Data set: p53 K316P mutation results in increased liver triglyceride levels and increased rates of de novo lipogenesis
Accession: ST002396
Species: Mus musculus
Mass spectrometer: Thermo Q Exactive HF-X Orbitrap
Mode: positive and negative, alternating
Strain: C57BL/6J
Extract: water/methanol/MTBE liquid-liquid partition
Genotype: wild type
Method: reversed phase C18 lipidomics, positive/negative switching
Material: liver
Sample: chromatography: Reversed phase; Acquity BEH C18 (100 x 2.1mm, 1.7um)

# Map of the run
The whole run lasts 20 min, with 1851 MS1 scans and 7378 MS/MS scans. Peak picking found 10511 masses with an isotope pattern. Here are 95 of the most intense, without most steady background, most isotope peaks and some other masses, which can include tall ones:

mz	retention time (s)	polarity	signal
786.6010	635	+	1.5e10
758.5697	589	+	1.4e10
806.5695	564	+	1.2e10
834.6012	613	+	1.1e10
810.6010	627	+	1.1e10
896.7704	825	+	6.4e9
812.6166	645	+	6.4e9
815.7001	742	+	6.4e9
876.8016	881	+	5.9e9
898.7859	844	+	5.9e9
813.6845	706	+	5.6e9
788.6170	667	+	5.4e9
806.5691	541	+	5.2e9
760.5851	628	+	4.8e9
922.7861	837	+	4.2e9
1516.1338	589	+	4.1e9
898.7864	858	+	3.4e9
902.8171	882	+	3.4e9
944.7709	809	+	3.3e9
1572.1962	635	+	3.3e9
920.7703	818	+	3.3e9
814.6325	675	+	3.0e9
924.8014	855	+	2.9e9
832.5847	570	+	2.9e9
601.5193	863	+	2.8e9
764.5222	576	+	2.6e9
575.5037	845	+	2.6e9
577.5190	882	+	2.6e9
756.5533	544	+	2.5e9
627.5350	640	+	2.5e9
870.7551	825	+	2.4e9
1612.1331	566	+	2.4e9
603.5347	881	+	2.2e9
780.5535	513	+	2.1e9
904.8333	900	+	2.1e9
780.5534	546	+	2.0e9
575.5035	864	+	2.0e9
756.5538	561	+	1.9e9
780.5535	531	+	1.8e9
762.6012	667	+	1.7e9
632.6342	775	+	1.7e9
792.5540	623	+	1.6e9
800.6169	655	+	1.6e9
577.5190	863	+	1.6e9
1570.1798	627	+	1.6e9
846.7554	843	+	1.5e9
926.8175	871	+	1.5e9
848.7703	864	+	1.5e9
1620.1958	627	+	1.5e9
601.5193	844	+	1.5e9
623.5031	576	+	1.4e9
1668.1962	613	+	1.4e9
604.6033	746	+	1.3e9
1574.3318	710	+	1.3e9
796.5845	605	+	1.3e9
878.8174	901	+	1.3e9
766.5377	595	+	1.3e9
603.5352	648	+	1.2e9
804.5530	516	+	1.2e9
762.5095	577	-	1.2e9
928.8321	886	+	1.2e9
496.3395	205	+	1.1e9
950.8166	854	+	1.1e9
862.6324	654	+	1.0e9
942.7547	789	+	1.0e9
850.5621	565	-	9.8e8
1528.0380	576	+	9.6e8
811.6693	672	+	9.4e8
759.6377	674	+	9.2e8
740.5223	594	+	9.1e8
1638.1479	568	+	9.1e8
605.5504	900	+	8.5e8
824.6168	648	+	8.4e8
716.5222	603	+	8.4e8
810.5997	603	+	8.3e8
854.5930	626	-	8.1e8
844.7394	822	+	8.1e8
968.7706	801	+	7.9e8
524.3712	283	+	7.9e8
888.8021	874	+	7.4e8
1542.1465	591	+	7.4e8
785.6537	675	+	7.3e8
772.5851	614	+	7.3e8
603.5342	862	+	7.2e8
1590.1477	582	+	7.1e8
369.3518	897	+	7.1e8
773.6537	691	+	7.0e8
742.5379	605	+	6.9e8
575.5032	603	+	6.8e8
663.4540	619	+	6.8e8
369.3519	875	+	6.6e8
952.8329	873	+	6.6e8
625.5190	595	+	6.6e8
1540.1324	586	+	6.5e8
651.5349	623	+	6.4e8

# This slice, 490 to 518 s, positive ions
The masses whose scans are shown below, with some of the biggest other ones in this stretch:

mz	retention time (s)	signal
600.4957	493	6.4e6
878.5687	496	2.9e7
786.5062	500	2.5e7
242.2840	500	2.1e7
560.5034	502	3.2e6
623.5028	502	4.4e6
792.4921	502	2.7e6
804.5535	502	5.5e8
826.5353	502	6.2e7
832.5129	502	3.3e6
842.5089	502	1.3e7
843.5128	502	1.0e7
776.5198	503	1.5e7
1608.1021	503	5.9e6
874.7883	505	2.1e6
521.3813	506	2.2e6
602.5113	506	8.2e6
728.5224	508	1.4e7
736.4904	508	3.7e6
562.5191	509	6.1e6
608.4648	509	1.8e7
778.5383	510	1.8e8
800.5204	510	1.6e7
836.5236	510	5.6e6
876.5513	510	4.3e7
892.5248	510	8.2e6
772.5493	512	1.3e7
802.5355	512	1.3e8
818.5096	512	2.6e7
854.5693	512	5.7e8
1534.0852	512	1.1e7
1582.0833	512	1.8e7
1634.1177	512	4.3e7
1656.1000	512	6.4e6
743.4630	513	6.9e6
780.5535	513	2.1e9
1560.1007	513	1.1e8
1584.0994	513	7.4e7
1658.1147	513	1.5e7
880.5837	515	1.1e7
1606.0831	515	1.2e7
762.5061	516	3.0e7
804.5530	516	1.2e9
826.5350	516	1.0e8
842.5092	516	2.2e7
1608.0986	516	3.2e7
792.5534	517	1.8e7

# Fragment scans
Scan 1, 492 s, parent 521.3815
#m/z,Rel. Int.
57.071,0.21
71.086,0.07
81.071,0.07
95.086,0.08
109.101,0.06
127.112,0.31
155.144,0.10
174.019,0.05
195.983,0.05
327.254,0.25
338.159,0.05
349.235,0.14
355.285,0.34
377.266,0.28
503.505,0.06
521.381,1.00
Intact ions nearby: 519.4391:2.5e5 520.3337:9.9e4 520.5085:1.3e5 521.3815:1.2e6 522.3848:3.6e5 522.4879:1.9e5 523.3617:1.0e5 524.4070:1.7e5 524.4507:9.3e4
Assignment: C29H54NaO6+; most likely C29H54O6 as [M+Na]+. No structure assigned. Estimated probability 0.99.
Peaks:
  m/z 521.381 precursor
  m/z 349.235 C19H34NaO4+ (loss of C10H20O2)
  m/z 327.254 C19H35O4+ (loss of C10H19NaO2)
  m/z 155.144 C10H19O+
  m/z 127.112 C8H15O+
  m/z 109.101 C8H13+
  m/z 95.086 C7H11+
  m/z 81.071 C6H9+
  m/z 71.086 C5H11+
  m/z 57.071 C4H9+

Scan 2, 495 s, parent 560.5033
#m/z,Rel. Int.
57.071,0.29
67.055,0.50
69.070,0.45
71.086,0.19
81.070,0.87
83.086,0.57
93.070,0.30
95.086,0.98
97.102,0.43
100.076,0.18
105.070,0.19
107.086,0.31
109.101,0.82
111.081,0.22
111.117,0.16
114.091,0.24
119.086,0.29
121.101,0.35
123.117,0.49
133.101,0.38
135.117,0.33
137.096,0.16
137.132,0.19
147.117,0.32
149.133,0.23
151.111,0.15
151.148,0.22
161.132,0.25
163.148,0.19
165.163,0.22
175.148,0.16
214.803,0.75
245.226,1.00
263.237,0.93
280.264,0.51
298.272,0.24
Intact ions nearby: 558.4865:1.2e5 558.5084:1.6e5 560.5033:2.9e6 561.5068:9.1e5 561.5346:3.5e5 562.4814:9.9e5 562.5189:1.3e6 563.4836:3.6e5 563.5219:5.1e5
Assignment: Ion formula C36H66NO3+; adduct and structure open. Estimated probability 0.94.
Peaks:
  m/z 280.264 C18H34NO+
  m/z 263.237 C18H31O+
  m/z 175.148 C13H19+
  m/z 163.148 C12H19+
  m/z 161.132 C12H17+
  m/z 151.148 C11H19+
  m/z 149.133 C11H17+
  m/z 147.117 C11H15+
  m/z 137.132 C10H17+
  m/z 137.096 C9H13O+
  m/z 135.117 C10H15+
  m/z 133.101 C10H13+
  m/z 123.117 C9H15+
  m/z 121.101 C9H13+
  m/z 119.086 C9H11+
  m/z 114.091 C6H12NO+
  m/z 111.117 C8H15+
  m/z 111.081 C7H11O+
  m/z 109.101 C8H13+
  m/z 107.086 C8H11+
  m/z 105.070 C8H9+
  m/z 100.076 C5H10NO+
  m/z 97.102 C7H13+
  m/z 95.086 C7H11+
  m/z 93.070 C7H9+
  m/z 83.086 C6H11+
  m/z 81.070 C6H9+
  m/z 71.086 C5H11+
  m/z 69.070 C5H9+
  m/z 67.055 C5H7+
  m/z 57.071 C4H9+

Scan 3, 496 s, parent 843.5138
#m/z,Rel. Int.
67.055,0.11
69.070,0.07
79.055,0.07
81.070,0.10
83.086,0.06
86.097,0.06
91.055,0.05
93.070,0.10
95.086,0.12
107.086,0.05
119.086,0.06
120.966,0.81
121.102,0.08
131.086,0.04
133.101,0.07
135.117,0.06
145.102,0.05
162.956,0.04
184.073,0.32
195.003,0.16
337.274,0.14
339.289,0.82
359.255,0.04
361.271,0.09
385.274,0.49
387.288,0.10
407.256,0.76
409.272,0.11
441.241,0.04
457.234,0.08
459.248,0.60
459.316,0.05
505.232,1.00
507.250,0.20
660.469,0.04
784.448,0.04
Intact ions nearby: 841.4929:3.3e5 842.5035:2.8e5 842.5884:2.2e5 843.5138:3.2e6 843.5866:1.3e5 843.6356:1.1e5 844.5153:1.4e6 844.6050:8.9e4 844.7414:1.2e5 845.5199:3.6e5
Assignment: By mass alone: 135.117 C10H15+, 133.101 C10H13+, 121.102 C9H13+, 119.086 C9H11+, 95.086 C7H11+, 93.070 C7H9+, 91.055 C7H7+, 86.097 C5H12N+, 83.086 C6H11+, 81.070 C6H9+, 79.055 C6H7+, 69.070 C5H9+, 67.055 C5H7+.

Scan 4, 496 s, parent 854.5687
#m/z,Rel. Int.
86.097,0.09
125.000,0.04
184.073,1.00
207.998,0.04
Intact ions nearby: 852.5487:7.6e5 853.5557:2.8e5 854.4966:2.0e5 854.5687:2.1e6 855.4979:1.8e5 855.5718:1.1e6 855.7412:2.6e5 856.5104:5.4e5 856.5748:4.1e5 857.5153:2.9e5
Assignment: Level 3: PC 42:10 | C50H80NO8P | [M+H]+.
Peaks:
  m/z 184.073 C5H15NO4P+
  m/z 86.097 C5H12N+

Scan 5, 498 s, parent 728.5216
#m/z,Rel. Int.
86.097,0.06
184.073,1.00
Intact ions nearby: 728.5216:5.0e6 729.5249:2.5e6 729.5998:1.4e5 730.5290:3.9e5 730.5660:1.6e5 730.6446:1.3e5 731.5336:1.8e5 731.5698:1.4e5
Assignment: [M+H]+ of PC 32:3, C40H74NO8P. Estimated probability 0.97.
Peaks:
  m/z 184.073 C5H15NO4P+
  m/z 86.097 C5H12N+

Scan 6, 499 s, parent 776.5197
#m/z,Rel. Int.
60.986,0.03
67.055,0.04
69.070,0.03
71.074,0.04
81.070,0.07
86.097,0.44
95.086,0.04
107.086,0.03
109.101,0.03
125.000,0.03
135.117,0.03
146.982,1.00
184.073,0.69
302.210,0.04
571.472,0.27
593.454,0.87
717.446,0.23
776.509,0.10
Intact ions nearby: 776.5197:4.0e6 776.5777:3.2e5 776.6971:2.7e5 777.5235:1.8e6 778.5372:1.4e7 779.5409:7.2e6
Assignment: C42H76NNaO8P+; most likely C42H76NO8P as [M+Na]+. No structure assigned. Estimated probability 0.97. Class: Glycerophospholipids.
Peaks:
  m/z 717.446 C39H67NaO8P+ (loss of C3H9N)
  m/z 146.982 C2H5NaO4P+
  m/z 95.086 C7H11+
  m/z 86.097 C5H12N+
  m/z 81.070 C6H9+
  m/z 67.055 C5H7+

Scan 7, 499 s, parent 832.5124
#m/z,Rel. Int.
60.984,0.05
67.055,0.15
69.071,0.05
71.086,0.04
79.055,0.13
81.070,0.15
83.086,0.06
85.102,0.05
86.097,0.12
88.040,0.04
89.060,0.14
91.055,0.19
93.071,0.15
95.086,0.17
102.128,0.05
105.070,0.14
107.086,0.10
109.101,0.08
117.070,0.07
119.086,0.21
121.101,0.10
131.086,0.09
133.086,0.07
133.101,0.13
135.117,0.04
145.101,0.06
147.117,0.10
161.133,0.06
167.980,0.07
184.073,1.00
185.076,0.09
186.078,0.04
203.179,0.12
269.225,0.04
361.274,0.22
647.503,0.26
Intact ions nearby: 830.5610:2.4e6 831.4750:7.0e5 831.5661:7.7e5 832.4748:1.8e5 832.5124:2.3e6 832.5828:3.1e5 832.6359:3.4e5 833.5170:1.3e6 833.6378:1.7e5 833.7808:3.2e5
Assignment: Tentatively the lipid PS 40:8 (C46H74NO10P, [M+H]+). Estimated probability 0.55.
Peaks:
  m/z 361.274 C23H37O3+
  m/z 184.073 C5H15NO4P+
  m/z 161.133 C12H17+
  m/z 147.117 C11H15+
  m/z 133.101 C10H13+
  m/z 131.086 C10H11+
  m/z 121.101 C9H13+
  m/z 119.086 C9H11+
  m/z 117.070 C9H9+
  m/z 109.101 C8H13+
  m/z 107.086 C8H11+
  m/z 105.070 C8H9+
  m/z 102.128 C6H16N+
  m/z 95.086 C7H11+
  m/z 93.071 C7H9+
  m/z 91.055 C7H7+
  m/z 88.040 C3H6NO2+
  m/z 86.097 C5H12N+
  m/z 85.102 C6H13+
  m/z 83.086 C6H11+
  m/z 81.070 C6H9+
  m/z 79.055 C6H7+
  m/z 71.086 C5H11+
  m/z 69.071 C5H9+
  m/z 67.055 C5H7+

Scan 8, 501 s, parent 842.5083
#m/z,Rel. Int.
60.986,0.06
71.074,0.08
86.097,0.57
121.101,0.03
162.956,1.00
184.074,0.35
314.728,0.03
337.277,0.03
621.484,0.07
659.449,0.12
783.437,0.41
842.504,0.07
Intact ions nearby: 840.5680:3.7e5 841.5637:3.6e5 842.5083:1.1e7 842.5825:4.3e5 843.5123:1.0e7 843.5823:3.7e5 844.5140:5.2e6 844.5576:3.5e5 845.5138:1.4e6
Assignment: Tentatively the lipid PC 38:7 (C46H78NO8P, [M+K]+). This ion alone may not settle the call. Estimated probability 0.58.
Peaks:
  m/z 842.504 precursor
  m/z 783.437 C43H69KO8P+ (loss of C3H9N)
  m/z 162.956 C2H5KO4P+
  m/z 86.097 C5H12N+

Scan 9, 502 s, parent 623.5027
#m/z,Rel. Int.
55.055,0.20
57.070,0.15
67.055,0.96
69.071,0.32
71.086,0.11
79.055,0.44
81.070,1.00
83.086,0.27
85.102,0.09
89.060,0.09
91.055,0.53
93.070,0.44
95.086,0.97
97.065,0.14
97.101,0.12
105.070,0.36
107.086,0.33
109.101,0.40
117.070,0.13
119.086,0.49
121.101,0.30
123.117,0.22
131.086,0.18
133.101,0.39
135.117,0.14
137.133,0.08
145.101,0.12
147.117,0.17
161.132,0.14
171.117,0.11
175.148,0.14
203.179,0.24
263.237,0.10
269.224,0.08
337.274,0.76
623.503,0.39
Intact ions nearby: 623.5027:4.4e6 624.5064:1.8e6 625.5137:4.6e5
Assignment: Ion formula probably C41H67O4+.
Peaks:
  m/z 623.503 precursor
  m/z 337.274 C21H37O3+
  m/z 175.148 C13H19+
  m/z 171.117 C13H15+
  m/z 161.132 C12H17+
  m/z 147.117 C11H15+
  m/z 145.101 C11H13+
  m/z 137.133 C10H17+
  m/z 135.117 C10H15+
  m/z 133.101 C10H13+
  m/z 131.086 C10H11+
  m/z 123.117 C9H15+
  m/z 121.101 C9H13+
  m/z 119.086 C9H11+
  m/z 117.070 C9H9+
  m/z 109.101 C8H13+
  m/z 107.086 C8H11+
  m/z 105.070 C8H9+
  m/z 97.101 C7H13+
  m/z 97.065 C6H9O+
  m/z 95.086 C7H11+
  m/z 93.070 C7H9+
  m/z 91.055 C7H7+
  m/z 85.102 C6H13+
  m/z 83.086 C6H11+
  m/z 81.070 C6H9+
  m/z 79.055 C6H7+
  m/z 71.086 C5H11+
  m/z 69.071 C5H9+
  m/z 67.055 C5H7+
  m/z 57.070 C4H9+
  m/z 55.055 C4H7+

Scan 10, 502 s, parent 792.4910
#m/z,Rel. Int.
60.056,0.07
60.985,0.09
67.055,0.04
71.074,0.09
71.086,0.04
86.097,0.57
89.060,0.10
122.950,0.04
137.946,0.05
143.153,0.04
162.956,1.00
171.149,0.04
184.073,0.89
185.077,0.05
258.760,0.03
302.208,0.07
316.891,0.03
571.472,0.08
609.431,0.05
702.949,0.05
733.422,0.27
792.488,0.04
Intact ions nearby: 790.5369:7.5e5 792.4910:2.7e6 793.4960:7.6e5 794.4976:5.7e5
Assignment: Elutes with scan 6, and the two masses fit one molecule, C42H76NO8P, as [M+Na]+ there and [M+K]+ here. Without that clue: Losses from the precursor: C3H9N to 733.422. By mass alone: 89.060 C4H9O2+, 86.097 C5H12N+.

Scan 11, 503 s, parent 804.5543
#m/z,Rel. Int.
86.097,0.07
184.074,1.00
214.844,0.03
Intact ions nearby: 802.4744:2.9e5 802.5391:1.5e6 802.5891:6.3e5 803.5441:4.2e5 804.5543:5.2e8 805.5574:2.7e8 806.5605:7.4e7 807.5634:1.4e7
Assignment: Elutes with scan 8, and together they fit one molecule, C46H78NO8P, as [M+K]+ there and [M+H]+ here. PC 38:7, C46H78NO8P, [M+H]+; phosphatidylcholine by its class-specific fragments.
Peaks:
  m/z 184.074 C5H15NO4P+
  m/z 86.097 C5H12N+

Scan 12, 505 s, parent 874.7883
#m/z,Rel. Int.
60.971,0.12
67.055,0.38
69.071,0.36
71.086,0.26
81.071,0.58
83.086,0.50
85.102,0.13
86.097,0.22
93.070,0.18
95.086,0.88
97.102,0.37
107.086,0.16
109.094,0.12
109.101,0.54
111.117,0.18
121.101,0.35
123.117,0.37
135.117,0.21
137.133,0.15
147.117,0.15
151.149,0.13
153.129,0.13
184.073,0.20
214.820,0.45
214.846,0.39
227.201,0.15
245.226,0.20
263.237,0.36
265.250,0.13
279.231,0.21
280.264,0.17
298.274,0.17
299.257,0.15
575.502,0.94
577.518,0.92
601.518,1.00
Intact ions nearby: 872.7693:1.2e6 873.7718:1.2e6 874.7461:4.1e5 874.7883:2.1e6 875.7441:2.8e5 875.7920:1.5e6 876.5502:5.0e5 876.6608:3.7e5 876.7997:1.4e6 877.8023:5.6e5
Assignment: Ion formula C55H104NO6+; adduct and structure open. Estimated probability 0.95.
Peaks:
  m/z 280.264 C18H34NO+
  m/z 263.237 C18H31O+
  m/z 245.226 C18H29+
  m/z 227.201 C14H27O2+
  m/z 153.129 C10H17O+
  m/z 151.149 C11H19+
  m/z 147.117 C11H15+
  m/z 137.133 C10H17+
  m/z 135.117 C10H15+
  m/z 123.117 C9H15+
  m/z 121.101 C9H13+
  m/z 111.117 C8H15+
  m/z 109.101 C8H13+
  m/z 107.086 C8H11+
  m/z 97.102 C7H13+
  m/z 95.086 C7H11+
  m/z 93.070 C7H9+
  m/z 85.102 C6H13+
  m/z 83.086 C6H11+
  m/z 81.071 C6H9+
  m/z 71.086 C5H11+
  m/z 69.071 C5H9+
  m/z 67.055 C5H7+

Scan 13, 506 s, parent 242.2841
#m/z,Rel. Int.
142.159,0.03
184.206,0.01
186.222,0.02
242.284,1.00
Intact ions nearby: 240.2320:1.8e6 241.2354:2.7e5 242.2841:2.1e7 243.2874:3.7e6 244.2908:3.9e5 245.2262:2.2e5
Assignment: Likely Tetrabutylammonium, CCCC[N+](CCCC)(CCCC)CCCC or a close isomer (C16H36N, [M]+). Estimated probability 0.88. Class: Organonitrogen compounds.
Peaks:
  m/z 242.284 precursor
  m/z 186.222 C12H28N+ (loss of C4H8)
  m/z 184.206 C12H26N+ (loss of C4H10)
  m/z 142.159 C9H20N+ (loss of C7H16)
Candidates for C16H36N [M]+, with the chance of each:
  Tetrabutylammonium, CCCC[N+](CCCC)(CCCC)CCCC (48%)
  not listed (52%)

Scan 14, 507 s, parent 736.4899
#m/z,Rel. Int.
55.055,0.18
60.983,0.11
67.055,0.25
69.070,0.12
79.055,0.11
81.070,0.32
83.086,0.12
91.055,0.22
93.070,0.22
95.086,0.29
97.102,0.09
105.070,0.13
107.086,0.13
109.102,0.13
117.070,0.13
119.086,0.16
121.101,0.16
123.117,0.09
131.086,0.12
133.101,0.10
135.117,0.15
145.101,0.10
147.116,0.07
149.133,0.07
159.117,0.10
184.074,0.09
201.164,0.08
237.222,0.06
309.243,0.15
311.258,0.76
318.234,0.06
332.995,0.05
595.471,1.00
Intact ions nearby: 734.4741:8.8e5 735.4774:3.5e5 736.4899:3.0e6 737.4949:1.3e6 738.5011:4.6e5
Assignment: Ion formula C41H71NO8P+; adduct and structure open. Estimated probability 1.00. Class: Glycerophospholipids.
Peaks:
  m/z 309.243 C19H33O3+
  m/z 237.222 C16H29O+
  m/z 201.164 C15H21+
  m/z 184.074 C5H15NO4P+
  m/z 159.117 C12H15+
  m/z 149.133 C11H17+
  m/z 145.101 C11H13+
  m/z 135.117 C10H15+
  m/z 133.101 C10H13+
  m/z 131.086 C10H11+
  m/z 123.117 C9H15+
  m/z 121.101 C9H13+
  m/z 119.086 C9H11+
  m/z 117.070 C9H9+
  m/z 109.102 C8H13+
  m/z 107.086 C8H11+
  m/z 105.070 C8H9+
  m/z 97.102 C7H13+
  m/z 95.086 C7H11+
  m/z 93.070 C7H9+
  m/z 91.055 C7H7+
  m/z 83.086 C6H11+
  m/z 81.070 C6H9+
  m/z 79.055 C6H7+
  m/z 69.070 C5H9+
  m/z 67.055 C5H7+
  m/z 55.055 C4H7+

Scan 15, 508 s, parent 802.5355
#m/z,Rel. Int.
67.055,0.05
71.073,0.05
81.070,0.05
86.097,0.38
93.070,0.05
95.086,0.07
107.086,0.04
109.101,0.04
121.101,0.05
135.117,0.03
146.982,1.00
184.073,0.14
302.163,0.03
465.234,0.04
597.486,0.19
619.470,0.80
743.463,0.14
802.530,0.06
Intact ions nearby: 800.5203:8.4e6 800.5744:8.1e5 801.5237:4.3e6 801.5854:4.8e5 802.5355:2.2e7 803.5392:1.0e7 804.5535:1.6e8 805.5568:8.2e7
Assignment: [M+Na]+ of PC 36:5, C44H78NO8P. Estimated probability 0.93.
Peaks:
  m/z 802.530 precursor
  m/z 743.463 C41H69NaO8P+ (loss of C3H9N)
  m/z 146.982 C2H5NaO4P+
  m/z 121.101 C9H13+
  m/z 109.101 C8H13+
  m/z 95.086 C7H11+
  m/z 93.070 C7H9+
  m/z 86.097 C5H12N+
  m/z 81.070 C6H9+
  m/z 67.055 C5H7+

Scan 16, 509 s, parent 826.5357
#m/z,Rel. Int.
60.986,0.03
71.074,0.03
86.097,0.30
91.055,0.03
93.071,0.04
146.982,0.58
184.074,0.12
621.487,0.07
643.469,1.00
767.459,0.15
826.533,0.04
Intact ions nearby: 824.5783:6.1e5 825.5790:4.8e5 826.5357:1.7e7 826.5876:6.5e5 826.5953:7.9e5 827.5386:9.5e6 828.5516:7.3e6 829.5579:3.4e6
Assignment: C46H78NNaO8P+; most likely C46H78NO8P as [M+Na]+. No structure assigned. Estimated probability 0.95.
Peaks:
  m/z 826.533 precursor
  m/z 146.982 C2H5NaO4P+
  m/z 86.097 C5H12N+

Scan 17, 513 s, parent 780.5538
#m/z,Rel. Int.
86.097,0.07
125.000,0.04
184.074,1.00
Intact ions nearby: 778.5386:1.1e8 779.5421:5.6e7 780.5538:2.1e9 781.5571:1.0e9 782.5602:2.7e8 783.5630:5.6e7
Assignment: Comes out with scan 15, and together they fit one molecule, C44H78NO8P, as [M+Na]+ there and [M+H]+ here. Lipid: PC 36:5 (C44H78NO8P, [M+H]+).
Peaks:
  m/z 184.074 C5H15NO4P+
  m/z 86.097 C5H12N+

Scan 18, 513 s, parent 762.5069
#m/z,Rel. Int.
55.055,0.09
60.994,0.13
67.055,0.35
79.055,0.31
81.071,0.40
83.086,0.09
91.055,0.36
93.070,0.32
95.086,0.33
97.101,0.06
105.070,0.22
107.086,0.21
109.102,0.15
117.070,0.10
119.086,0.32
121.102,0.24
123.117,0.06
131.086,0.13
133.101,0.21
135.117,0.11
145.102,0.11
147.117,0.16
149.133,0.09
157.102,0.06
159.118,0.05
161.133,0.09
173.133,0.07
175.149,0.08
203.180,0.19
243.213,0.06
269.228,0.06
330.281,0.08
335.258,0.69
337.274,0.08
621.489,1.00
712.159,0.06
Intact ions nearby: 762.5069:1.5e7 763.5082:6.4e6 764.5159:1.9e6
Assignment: Lipid: PE 38:7 (C43H72NO8P, [M+H]+).
Peaks:
  m/z 337.274 C21H37O3+
  m/z 335.258 C21H35O3+
  m/z 330.281 C22H36NO+
  m/z 269.228 C20H29+
  m/z 243.213 C18H27+
  m/z 203.180 C15H23+
  m/z 175.149 C13H19+
  m/z 173.133 C13H17+
  m/z 161.133 C12H17+
  m/z 159.118 C12H15+
  m/z 157.102 C12H13+
  m/z 149.133 C11H17+
  m/z 147.117 C11H15+
  m/z 145.102 C11H13+
  m/z 135.117 C10H15+
  m/z 133.101 C10H13+
  m/z 131.086 C10H11+
  m/z 123.117 C9H15+
  m/z 121.102 C9H13+
  m/z 119.086 C9H11+
  m/z 117.070 C9H9+
  m/z 109.102 C8H13+
  m/z 107.086 C8H11+
  m/z 105.070 C8H9+
  m/z 97.101 C7H13+
  m/z 95.086 C7H11+
  m/z 93.070 C7H9+
  m/z 91.055 C7H7+
  m/z 83.086 C6H11+
  m/z 81.071 C6H9+
  m/z 79.055 C6H7+
  m/z 67.055 C5H7+
  m/z 55.055 C4H7+

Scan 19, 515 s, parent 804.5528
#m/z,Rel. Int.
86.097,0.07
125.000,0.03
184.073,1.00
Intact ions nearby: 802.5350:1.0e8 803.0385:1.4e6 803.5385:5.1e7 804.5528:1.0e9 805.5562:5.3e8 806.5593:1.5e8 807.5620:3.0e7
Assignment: Appears at about the same time as scan 16, and the two masses fit one molecule, C46H78NO8P, as [M+Na]+ there and [M+H]+ here. Fragments are those of a phosphatidylcholine. Mass fits PC 38:7, C46H78NO8P, as [M+H]+.
Peaks:
  m/z 184.073 C5H15NO4P+
  m/z 86.097 C5H12N+

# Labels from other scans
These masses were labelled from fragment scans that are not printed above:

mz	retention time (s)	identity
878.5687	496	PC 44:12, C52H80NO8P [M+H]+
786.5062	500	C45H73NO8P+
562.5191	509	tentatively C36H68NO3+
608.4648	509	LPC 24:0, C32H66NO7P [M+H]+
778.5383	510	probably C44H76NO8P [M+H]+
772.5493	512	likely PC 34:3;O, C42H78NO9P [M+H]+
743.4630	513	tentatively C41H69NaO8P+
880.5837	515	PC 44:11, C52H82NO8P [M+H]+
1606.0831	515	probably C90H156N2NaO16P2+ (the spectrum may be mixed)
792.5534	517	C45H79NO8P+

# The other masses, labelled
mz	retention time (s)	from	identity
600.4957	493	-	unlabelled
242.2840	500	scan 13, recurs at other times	likely Tetrabutylammonium or an isomer, C16H36N [M]+, usually a lab contaminant (perhaps background, or a peak's tail)
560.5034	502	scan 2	C36H66NO3+
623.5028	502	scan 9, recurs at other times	tentatively C41H67O4+ (perhaps background, or a peak's tail)
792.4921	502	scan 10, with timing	probably [M+K]+ of the molecule that gives 776.5198 (C42H76NO8P)
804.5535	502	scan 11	PC 38:7, C46H78NO8P [M+H]+
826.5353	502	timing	probably [M+Na]+ of the molecule that gives 804.5535 (PC 38:7)
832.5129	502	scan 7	tentatively PS 40:8, C46H74NO10P [M+H]+
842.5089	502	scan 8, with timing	probably [M+K]+ of the molecule that gives 804.5535 (PC 38:7)
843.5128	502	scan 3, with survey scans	probably an isotope peak of 842.5089
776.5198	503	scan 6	probably C42H76NO8P [M+Na]+
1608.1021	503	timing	probably [2M+H]+ of the molecule that gives 804.5535 (PC 38:7)
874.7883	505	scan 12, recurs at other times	C55H104NO6+ (perhaps background, or a peak's tail)
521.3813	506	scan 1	probably C29H54O6 [M+Na]+
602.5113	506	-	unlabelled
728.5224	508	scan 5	PC 32:3, C40H74NO8P [M+H]+
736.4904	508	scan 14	C41H71NO8P+
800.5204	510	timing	probably [M+Na]+ of the molecule that gives 778.5383 (C44H76NO8P)
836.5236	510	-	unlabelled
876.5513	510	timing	probably [M+Na]+ of the molecule that gives 854.5693 (PC 42:10)
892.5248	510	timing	probably [M+K]+ of the molecule that gives 854.5693 (PC 42:10)
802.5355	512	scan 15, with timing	probably [M+Na]+ of the molecule that gives 780.5535 (PC 36:5)
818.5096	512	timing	probably [M+K]+ of the molecule that gives 780.5535 (PC 36:5)
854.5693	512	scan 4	PC 42:10, C50H80NO8P [M+H]+
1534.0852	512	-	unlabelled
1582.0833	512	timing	probably [2M+Na]+ of the molecule that gives 780.5535 (PC 36:5)
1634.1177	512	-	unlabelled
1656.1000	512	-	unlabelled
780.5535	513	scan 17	PC 36:5, C44H78NO8P [M+H]+
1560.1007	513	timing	probably [2M+H]+ of the molecule that gives 780.5535 (PC 36:5)
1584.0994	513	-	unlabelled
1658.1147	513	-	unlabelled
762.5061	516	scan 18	PE 38:7, C43H72NO8P [M+H]+
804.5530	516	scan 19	PC 38:7, C46H78NO8P [M+H]+
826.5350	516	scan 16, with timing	probably [M+Na]+ of the molecule that gives 804.5530 (PC 38:7)
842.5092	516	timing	probably [M+K]+ of the molecule that gives 804.5530 (PC 38:7)
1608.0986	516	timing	probably [2M+H]+ of the molecule that gives 804.5530 (PC 38:7)

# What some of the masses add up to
- At 502 s, 4 masses probably come from one molecule, PC 38:7 (C46H78NO8P): 804.5535 [M+H]+, 826.5353 [M+Na]+, 842.5089 [M+K]+ and 1608.1021 [2M+H]+.
- At 503 s, 2 masses probably come from one molecule, C42H76NO8P: 776.5198 [M+Na]+ and 792.4921 [M+K]+.
- At 510 s, 2 masses probably come from one molecule, C44H76NO8P: 778.5383 [M+H]+ and 800.5204 [M+Na]+.
- At 512 s, 3 masses probably come from one molecule, PC 42:10 (C50H80NO8P): 854.5693 [M+H]+, 876.5513 [M+Na]+ and 892.5248 [M+K]+.
- At 513 s, 5 masses probably come from one molecule, PC 36:5 (C44H78NO8P): 780.5535 [M+H]+, 802.5355 [M+Na]+, 818.5096 [M+K]+, 1560.1007 [2M+H]+ and 1582.0833 [2M+Na]+.
- At 516 s, 4 masses probably come from one molecule, PC 38:7 (C46H78NO8P): 804.5530 [M+H]+, 826.5350 [M+Na]+, 842.5092 [M+K]+ and 1608.0986 [2M+H]+.